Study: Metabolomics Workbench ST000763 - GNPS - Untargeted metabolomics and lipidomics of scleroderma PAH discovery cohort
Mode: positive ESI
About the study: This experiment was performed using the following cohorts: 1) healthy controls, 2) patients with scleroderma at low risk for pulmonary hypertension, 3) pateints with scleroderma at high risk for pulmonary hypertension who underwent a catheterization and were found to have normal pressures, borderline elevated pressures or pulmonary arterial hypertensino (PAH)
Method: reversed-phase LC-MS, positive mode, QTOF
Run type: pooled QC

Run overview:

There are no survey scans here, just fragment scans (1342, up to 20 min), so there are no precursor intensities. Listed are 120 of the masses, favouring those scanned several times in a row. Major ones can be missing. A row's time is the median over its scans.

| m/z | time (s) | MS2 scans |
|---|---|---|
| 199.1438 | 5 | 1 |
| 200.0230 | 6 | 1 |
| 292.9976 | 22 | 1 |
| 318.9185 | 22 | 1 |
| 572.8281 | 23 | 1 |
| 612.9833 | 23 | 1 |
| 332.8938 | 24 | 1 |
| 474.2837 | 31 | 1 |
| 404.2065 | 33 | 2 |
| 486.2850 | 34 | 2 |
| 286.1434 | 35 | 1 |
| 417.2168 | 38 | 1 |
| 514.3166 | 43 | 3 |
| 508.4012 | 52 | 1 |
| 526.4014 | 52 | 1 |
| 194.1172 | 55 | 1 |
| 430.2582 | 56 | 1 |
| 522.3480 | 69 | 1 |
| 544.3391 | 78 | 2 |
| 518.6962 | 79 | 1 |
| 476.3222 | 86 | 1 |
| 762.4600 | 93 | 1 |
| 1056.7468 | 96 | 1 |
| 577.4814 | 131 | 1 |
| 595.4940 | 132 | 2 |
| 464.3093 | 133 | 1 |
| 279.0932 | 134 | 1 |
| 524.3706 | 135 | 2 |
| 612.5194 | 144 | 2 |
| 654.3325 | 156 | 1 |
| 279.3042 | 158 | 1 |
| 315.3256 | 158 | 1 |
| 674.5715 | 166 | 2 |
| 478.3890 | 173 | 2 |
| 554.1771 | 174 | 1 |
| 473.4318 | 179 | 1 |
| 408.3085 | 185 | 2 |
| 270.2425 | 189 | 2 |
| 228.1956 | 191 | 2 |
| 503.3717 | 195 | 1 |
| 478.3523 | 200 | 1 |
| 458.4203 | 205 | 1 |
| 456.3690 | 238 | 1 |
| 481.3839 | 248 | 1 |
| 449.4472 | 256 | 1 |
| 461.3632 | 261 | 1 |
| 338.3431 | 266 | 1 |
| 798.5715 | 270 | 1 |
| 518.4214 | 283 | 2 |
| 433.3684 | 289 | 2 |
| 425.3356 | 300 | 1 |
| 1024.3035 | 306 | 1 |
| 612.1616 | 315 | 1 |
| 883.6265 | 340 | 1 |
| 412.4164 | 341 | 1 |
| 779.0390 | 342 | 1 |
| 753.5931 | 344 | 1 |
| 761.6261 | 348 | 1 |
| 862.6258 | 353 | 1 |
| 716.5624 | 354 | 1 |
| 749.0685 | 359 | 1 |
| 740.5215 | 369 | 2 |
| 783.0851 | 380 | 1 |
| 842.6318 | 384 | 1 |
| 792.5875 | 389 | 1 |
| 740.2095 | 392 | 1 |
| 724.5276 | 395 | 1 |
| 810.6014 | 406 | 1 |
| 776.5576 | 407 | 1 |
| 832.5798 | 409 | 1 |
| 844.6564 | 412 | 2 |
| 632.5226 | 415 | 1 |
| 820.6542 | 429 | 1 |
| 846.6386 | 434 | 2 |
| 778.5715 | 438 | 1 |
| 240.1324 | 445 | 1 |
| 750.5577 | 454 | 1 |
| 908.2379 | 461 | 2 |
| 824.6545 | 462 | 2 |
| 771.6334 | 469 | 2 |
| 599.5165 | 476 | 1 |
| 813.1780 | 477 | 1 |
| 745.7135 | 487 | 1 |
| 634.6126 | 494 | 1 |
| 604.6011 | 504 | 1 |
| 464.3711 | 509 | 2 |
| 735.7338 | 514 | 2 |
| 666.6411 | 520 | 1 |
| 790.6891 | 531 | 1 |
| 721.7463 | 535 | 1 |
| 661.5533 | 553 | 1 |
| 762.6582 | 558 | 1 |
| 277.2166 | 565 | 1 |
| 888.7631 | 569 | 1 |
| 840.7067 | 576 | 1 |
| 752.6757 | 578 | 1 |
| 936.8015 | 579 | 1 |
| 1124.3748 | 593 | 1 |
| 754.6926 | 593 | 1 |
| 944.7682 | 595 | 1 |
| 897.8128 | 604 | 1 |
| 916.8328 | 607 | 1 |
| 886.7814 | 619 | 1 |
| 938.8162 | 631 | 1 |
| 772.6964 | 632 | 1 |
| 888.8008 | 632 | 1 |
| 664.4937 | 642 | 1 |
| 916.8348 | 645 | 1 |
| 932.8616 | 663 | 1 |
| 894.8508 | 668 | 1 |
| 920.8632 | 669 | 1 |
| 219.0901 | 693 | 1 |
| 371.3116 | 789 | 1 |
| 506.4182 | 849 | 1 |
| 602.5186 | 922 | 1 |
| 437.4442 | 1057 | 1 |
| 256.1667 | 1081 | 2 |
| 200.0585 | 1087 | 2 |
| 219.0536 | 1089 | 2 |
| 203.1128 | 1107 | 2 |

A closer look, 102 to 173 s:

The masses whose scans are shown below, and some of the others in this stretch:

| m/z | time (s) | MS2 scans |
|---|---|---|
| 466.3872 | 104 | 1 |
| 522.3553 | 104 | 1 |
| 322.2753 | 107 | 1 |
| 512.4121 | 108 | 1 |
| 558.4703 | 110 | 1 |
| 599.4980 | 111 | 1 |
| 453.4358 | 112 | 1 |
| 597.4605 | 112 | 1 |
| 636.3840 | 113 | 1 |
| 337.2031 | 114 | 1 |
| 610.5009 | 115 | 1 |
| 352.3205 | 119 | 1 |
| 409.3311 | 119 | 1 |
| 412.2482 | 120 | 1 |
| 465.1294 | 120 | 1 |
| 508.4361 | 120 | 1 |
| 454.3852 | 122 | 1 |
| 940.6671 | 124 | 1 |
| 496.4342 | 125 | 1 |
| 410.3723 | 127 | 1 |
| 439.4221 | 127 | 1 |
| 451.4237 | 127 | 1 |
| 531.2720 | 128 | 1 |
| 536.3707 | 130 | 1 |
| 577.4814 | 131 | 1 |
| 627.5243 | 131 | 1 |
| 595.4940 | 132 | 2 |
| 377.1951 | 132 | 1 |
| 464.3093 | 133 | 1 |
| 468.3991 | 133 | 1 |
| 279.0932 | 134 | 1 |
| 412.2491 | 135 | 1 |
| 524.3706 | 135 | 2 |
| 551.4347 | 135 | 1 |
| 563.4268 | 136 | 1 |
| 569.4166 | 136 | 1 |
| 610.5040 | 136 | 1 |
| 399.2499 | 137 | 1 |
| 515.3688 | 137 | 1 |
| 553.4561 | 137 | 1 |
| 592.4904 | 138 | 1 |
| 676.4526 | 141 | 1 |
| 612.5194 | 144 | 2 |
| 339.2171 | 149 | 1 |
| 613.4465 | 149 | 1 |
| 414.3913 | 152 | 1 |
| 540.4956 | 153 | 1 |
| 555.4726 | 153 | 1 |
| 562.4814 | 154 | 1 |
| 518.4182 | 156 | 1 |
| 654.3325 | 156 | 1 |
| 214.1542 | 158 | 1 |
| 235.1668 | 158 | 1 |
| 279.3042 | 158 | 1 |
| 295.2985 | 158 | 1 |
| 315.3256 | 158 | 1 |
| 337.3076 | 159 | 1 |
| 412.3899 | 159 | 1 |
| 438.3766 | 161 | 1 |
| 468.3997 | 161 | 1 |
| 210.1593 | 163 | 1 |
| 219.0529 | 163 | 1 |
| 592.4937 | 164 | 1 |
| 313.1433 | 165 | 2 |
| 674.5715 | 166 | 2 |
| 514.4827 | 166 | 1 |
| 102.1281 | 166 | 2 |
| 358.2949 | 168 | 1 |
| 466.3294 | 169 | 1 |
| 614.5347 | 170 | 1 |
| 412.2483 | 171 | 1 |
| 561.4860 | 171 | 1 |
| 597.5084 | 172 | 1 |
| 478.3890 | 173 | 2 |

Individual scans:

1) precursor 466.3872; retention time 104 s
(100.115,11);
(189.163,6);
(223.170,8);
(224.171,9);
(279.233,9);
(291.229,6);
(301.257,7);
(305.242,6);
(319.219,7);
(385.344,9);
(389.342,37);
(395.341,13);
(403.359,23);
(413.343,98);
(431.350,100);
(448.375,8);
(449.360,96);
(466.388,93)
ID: The ion is C28H52NO4+.
Annotated peaks:
466.388 = precursor
449.360 = C28H49O4+ (loss of NH3)
431.350 = C28H47O3+ (loss of H2O + NH3)
413.343 = C28H45O2+ (loss of 2 H2O + NH3)
403.359 = C27H47O2+ (loss of CH5NO2)
389.342 = C26H45O2+ (loss of C2H7NO2)
279.233 = C18H31O2+ (loss of C10H21NO2)
223.170 = C14H23O2+
189.163 = C14H21+

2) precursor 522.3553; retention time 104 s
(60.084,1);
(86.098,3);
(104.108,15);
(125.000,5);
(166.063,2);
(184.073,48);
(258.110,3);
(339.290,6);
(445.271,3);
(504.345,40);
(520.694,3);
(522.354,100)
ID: Level 3: LPC 18:1 | C26H52NO7P | [M+H]+.
Annotated peaks:
522.354 = precursor
504.345 = C26H51NO6P+ (loss of H2O)
445.271 = C23H42O6P+
339.290 = C21H39O3+ (loss of C5H14NO4P)
258.110 = C8H21NO6P+
184.073 = C5H15NO4P+
125.000 = C2H6O4P+

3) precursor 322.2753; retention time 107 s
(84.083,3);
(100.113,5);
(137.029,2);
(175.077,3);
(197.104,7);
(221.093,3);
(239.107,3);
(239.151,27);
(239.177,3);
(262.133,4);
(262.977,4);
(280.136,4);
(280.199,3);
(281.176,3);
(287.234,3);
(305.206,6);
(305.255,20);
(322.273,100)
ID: The ion is C20H36NO2+. This scan alone may not settle the call.

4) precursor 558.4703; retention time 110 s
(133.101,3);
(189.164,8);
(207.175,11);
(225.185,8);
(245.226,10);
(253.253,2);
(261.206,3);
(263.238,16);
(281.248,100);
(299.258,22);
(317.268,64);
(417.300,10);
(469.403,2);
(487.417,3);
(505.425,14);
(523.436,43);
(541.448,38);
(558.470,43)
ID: Tentative composition C32H64NO6+.
Annotated peaks:
558.470 = precursor
541.448 = C32H61O6+ (loss of NH3)
523.436 = C32H59O5+ (loss of H2O + NH3)
505.425 = C32H57O4+ (loss of 2 H2O + NH3)
317.268 = C18H37O4+
299.258 = C18H35O3+
281.248 = C18H33O2+
263.238 = C18H31O+
245.226 = C18H29+
225.185 = C14H25O2+
207.175 = C14H23O+
189.164 = C14H21+

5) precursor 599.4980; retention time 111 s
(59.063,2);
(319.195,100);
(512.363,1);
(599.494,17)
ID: Tentative composition C34H67N2O6+. This ion alone may not settle the call.

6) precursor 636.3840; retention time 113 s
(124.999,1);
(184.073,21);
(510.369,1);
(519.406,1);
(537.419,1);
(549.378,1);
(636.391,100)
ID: Tentative composition C31H59NO10P+.
Annotated peaks:
636.391 = precursor
184.073 = C5H15NO4P+

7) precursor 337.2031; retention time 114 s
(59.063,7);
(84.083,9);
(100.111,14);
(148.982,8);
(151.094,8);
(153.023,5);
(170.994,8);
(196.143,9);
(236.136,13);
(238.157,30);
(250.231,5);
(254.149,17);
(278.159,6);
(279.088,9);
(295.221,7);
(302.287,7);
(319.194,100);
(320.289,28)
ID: Neutral losses: H2O to 319.194. Low-mass fragments fit 100.111 C6H14N+.

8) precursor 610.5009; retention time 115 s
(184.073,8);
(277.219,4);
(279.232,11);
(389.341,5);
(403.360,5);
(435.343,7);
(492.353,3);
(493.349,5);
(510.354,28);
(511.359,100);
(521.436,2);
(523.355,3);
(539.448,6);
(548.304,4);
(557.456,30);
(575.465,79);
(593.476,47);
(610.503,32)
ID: Likely formula C36H64O6 ([M+NH4]+, ion C36H68NO6+).
Annotated peaks:
610.503 = precursor
593.476 = C36H65O6+ (loss of NH3)
575.465 = C36H63O5+ (loss of H2O + NH3)
557.456 = C36H61O4+ (loss of 2 H2O + NH3)
539.448 = C36H59O3+
389.341 = C26H45O2+
279.232 = C18H31O2+

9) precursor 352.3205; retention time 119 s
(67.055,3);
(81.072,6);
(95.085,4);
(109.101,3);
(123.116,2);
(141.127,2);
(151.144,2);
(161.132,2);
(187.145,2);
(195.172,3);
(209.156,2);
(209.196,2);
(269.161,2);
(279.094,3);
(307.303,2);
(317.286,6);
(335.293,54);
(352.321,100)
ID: The ion is C22H42NO2+. This scan alone may not settle the call.
Annotated peaks:
352.321 = precursor
335.293 = C22H39O2+ (loss of NH3)
317.286 = C22H37O+ (loss of H2O + NH3)
141.127 = C9H17O+
123.116 = C9H15+
109.101 = C8H13+
95.085 = C7H11+

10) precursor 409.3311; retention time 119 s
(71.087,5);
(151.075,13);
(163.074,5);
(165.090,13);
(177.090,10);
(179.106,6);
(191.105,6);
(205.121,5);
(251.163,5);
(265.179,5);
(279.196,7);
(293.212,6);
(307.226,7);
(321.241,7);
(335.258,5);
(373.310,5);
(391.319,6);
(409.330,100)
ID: Tentative composition C25H45O4+. This scan alone may not settle the call.
Annotated peaks:
409.330 = precursor
391.319 = C25H43O3+ (loss of H2O)
373.310 = C25H41O2+ (loss of 2 H2O)
335.258 = C21H35O3+ (loss of C4H10O)
321.241 = C20H33O3+ (loss of C5H12O)
307.226 = C19H31O3+ (loss of C6H14O)
293.212 = C18H29O3+ (loss of C7H16O)
279.196 = C17H27O3+ (loss of C8H18O)
265.179 = C16H25O3+ (loss of C9H20O)
251.163 = C15H23O3+ (loss of C10H22O)
205.121 = C13H17O2+
179.106 = C11H15O2+
165.090 = C10H13O2+
163.074 = C10H11O2+
151.075 = C9H11O2+

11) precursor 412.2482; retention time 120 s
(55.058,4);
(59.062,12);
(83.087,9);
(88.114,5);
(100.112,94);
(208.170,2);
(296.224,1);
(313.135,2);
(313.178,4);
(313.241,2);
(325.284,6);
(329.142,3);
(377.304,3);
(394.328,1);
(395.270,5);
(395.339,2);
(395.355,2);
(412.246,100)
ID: Tentative formulas, best first: C25H34NO4+ 0.29. Low-mass fragments fit 100.112 C6H14N+.

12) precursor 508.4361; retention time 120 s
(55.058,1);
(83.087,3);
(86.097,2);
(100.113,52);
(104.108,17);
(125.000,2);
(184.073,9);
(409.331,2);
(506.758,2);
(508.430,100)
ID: Tentative composition C31H58NO4+. This spectrum alone may not be enough to confirm it.
Annotated peaks:
409.331 = C25H45O4+ (loss of C6H13N)

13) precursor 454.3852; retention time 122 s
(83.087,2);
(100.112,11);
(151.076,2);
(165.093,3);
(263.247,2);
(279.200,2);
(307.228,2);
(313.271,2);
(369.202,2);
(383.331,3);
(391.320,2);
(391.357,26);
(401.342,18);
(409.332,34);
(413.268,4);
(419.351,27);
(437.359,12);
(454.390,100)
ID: Neutral losses: NH3 to 437.359. Low-mass fragments fit 100.112 C6H14N+.

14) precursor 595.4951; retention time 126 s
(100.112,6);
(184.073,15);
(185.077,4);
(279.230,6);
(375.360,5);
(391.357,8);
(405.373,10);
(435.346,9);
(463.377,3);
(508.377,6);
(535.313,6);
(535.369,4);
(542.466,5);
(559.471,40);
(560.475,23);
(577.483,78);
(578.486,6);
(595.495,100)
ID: Likely formula C36H66O6 ([M+H]+, ion C36H67O6+).
Annotated peaks:
595.495 = precursor
577.483 = C36H65O5+ (loss of H2O)
559.471 = C36H63O4+ (loss of 2 H2O)
463.377 = C29H51O4+ (loss of C7H16O2)
435.346 = C27H47O4+ (loss of C9H20O2)
405.373 = C27H49O2+ (loss of C9H18O4)
391.357 = C26H47O2+
375.360 = C26H47O+
279.230 = C18H31O2+

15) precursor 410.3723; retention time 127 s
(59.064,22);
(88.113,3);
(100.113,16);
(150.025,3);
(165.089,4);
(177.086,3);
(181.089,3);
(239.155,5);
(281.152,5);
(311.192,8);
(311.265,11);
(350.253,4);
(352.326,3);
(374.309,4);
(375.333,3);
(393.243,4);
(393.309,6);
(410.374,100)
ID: Low-mass fragments fit 100.113 C6H14N+, 88.113 C5H14N+.

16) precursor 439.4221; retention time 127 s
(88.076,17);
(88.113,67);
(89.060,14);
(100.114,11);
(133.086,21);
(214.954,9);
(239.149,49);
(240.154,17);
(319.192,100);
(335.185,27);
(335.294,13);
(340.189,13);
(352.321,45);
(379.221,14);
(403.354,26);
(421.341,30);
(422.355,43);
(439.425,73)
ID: Low-mass fragments fit 89.060 C4H9O2+, 88.113 C5H14N+, 88.076 C4H10NO+.

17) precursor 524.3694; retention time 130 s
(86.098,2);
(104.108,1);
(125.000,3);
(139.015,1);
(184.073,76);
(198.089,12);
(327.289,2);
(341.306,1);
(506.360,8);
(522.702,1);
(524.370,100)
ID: The ion is C26H55NO7P+. Class: Glycerophospholipids.
Annotated peaks:
524.370 = precursor
506.360 = C26H53NO6P+ (loss of H2O)
198.089 = C6H17NO4P+
184.073 = C5H15NO4P+
125.000 = C2H6O4P+

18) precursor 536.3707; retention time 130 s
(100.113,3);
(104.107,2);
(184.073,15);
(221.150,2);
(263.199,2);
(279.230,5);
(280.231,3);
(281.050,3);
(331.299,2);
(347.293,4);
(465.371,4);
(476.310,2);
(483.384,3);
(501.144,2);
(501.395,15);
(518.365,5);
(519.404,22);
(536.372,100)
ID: LPC 19:1, C27H54NO7P, [M+H]+; lysophosphatidylcholine by its class-specific fragments.
Annotated peaks:
536.372 = precursor
465.371 = C25H54O5P+ (loss of C2HNO2)
279.230 = C18H31O2+
263.199 = C17H27O2+
184.073 = C5H15NO4P+
104.107 = C5H14NO+
100.113 = C6H14N+

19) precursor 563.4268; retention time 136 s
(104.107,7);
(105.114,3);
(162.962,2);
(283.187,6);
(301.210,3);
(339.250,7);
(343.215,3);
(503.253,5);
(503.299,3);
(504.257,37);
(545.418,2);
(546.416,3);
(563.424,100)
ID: Low-mass fragments fit 105.114 C3H13N4+, 104.107 C5H14NO+.

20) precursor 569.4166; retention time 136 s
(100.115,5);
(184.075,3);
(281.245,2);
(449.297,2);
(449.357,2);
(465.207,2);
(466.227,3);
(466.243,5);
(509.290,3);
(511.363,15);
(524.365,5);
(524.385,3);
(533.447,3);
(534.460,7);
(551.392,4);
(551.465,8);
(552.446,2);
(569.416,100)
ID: Tentative composition C34H58NaO5+. This ion alone may not settle the call.

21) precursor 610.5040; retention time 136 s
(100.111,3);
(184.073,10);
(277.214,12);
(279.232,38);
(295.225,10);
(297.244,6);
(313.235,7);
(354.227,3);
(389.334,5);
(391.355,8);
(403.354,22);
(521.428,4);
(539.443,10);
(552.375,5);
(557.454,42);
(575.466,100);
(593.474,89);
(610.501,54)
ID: Likely formula C36H64O6 ([M+NH4]+, ion C36H68NO6+).
Annotated peaks:
610.501 = precursor
593.474 = C36H65O6+ (loss of NH3)
575.466 = C36H63O5+ (loss of H2O + NH3)
557.454 = C36H61O4+ (loss of 2 H2O + NH3)
539.443 = C36H59O3+
391.355 = C26H47O2+
295.225 = C18H31O3+
279.232 = C18H31O2+

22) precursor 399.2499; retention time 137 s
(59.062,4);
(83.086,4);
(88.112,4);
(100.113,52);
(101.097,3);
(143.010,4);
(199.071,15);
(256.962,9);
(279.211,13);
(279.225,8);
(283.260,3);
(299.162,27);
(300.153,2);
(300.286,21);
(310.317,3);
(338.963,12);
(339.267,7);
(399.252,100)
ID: Tentative composition C18H40O7P+.

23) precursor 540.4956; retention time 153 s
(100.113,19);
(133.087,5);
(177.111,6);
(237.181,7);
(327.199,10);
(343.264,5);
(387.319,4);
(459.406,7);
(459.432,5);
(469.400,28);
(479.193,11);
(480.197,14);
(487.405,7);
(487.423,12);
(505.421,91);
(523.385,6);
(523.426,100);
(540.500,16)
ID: Low-mass fragments fit 133.087 C6H13O3+, 100.113 C6H14N+.

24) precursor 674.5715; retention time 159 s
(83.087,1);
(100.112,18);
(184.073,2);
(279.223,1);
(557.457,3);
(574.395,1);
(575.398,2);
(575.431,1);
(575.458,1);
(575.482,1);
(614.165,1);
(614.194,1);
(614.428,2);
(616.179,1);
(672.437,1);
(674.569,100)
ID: Tentative formulas, best first: C42H76NO5+ 0.45. Low-mass fragments fit 100.112 C6H14N+.

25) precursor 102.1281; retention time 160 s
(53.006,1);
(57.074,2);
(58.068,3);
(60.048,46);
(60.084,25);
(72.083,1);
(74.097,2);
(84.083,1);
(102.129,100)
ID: Tentative composition C6H16N+. Possibly formed in the source.

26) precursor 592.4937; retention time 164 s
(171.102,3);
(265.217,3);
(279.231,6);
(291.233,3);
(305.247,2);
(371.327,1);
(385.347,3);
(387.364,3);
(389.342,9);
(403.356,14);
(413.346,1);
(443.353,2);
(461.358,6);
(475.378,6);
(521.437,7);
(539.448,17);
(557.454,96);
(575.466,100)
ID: Likely formula C36H62O5 ([M+NH4]+, ion C36H66NO5+).
Annotated peaks:
575.466 = C36H63O5+ (loss of NH3)
557.454 = C36H61O4+ (loss of H2O + NH3)
539.448 = C36H59O3+ (loss of 2 H2O + NH3)
521.437 = C36H57O2+
475.378 = C30H51O4+ (loss of C6H15NO)
403.356 = C27H47O2+ (loss of C9H19NO3)
389.342 = C26H45O2+
279.231 = C18H31O2+

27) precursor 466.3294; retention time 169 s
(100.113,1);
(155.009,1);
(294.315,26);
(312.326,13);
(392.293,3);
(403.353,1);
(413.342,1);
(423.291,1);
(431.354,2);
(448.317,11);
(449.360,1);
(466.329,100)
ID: Likely formula C23H48NO6P ([M+H]+, ion C23H49NO6P+). Class: Glycerophospholipids.
Annotated peaks:
466.329 = precursor
448.317 = C23H47NO5P+ (loss of H2O)
392.293 = C20H43NO4P+ (loss of C3H6O2)
312.326 = C20H42NO+ (loss of C3H7O5P)
294.315 = C20H40N+ (loss of C3H9O6P)

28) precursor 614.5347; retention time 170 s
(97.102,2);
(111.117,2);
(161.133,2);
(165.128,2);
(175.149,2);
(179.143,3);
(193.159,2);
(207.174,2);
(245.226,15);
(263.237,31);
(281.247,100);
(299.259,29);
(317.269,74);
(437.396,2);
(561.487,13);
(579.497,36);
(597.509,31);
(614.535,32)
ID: Likely formula C36H68O6 ([M+NH4]+, ion C36H72NO6+).
Annotated peaks:
614.535 = precursor
597.509 = C36H69O6+ (loss of NH3)
579.497 = C36H67O5+ (loss of H2O + NH3)
561.487 = C36H65O4+ (loss of 2 H2O + NH3)
317.269 = C18H37O4+
299.259 = C18H35O3+
281.247 = C18H33O2+
263.237 = C18H31O+
245.226 = C18H29+

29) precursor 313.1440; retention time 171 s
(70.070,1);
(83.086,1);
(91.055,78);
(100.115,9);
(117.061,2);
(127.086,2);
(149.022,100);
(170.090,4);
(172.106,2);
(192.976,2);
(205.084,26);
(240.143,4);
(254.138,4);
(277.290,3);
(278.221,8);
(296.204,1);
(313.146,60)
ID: [M+H]+ of C19H20O4; probably Benzyl butyl phthalate, CCCCOC(=O)c1ccccc1C(=O)OCc1ccccc1 or a near isomer. Class: Benzene and substituted derivatives. This scan alone may not settle the call.
Annotated peaks:
313.146 = precursor
149.022 = C8H5O3+ (loss of C11H16O)
91.055 = C7H7+

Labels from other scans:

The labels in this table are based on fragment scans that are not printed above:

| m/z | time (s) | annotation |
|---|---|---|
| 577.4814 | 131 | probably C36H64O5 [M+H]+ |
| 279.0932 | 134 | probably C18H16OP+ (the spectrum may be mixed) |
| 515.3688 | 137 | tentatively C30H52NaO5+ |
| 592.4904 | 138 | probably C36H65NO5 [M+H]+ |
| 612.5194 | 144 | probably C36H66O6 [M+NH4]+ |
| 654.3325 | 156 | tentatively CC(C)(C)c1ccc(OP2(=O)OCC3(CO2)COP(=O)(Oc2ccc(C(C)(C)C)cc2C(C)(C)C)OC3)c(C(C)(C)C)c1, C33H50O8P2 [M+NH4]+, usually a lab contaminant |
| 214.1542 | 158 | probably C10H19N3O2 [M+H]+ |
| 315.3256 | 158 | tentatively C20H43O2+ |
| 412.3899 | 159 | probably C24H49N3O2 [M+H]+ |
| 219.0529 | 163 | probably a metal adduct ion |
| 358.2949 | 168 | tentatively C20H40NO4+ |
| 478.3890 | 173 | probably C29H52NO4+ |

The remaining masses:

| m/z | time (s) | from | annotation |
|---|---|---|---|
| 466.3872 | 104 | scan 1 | C28H52NO4+ |
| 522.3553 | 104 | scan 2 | LPC 18:1, C26H52NO7P [M+H]+ |
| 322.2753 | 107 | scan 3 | probably C20H36NO2+ |
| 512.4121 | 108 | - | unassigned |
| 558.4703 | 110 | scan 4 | tentatively C32H64NO6+ |
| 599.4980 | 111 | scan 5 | tentatively C34H67N2O6+ |
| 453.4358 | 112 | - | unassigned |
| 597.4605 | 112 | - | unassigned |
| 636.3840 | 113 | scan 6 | tentatively C31H59NO10P+ |
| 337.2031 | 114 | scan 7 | unassigned |
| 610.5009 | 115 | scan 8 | probably C36H64O6 [M+NH4]+ |
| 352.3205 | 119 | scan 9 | probably C22H42NO2+ |
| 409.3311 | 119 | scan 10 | tentatively C25H45O4+ |
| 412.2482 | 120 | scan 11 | unassigned |
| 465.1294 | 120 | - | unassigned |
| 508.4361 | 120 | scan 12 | tentatively C31H58NO4+ |
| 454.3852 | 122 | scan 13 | unassigned |
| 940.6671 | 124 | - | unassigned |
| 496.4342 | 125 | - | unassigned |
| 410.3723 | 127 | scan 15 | unassigned |
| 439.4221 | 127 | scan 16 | unassigned |
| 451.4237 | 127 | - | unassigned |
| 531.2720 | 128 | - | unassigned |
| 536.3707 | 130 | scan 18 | LPC 19:1, C27H54NO7P [M+H]+ |
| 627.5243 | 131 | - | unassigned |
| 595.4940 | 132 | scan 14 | probably C36H66O6 [M+H]+ |
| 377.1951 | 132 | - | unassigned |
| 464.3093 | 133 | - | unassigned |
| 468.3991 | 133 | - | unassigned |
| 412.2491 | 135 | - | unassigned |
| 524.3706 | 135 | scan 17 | C26H55NO7P+ |
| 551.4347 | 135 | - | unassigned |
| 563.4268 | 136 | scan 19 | unassigned |
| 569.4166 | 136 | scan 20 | tentatively C34H58NaO5+ |
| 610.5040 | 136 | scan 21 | probably C36H64O6 [M+NH4]+ |
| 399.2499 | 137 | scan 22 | tentatively C18H40O7P+ |
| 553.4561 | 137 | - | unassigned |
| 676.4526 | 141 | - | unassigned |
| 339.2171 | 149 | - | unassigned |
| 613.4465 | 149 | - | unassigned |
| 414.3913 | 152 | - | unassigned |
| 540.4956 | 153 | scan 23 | unassigned |
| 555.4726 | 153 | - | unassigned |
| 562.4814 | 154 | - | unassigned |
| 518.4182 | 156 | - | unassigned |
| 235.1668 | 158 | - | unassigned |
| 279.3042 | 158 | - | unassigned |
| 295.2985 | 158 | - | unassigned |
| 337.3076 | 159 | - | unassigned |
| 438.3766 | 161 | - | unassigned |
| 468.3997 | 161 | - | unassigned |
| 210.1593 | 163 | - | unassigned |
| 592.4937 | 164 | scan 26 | probably C36H62O5 [M+NH4]+ |
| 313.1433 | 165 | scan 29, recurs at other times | likely Benzyl butyl phthalate or an isomer, C19H20O4 [M+H]+, usually a lab contaminant (perhaps background, or a peak's tail) |
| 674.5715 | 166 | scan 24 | unassigned |
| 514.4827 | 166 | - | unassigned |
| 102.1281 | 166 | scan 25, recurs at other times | tentatively C6H16N+ (perhaps background, or a peak's tail) |
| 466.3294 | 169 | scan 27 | probably C23H48NO6P [M+H]+ |
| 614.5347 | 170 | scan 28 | probably C36H68O6 [M+NH4]+ |
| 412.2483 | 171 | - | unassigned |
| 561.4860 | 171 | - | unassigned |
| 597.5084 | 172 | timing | probably [M+H]+ of the molecule that gives 614.5347 (C36H68O6) |

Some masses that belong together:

- At 170 s, 2 masses probably come from one molecule, C36H68O6: 614.5347 [M+NH4]+ and 597.5084 [M+H]+.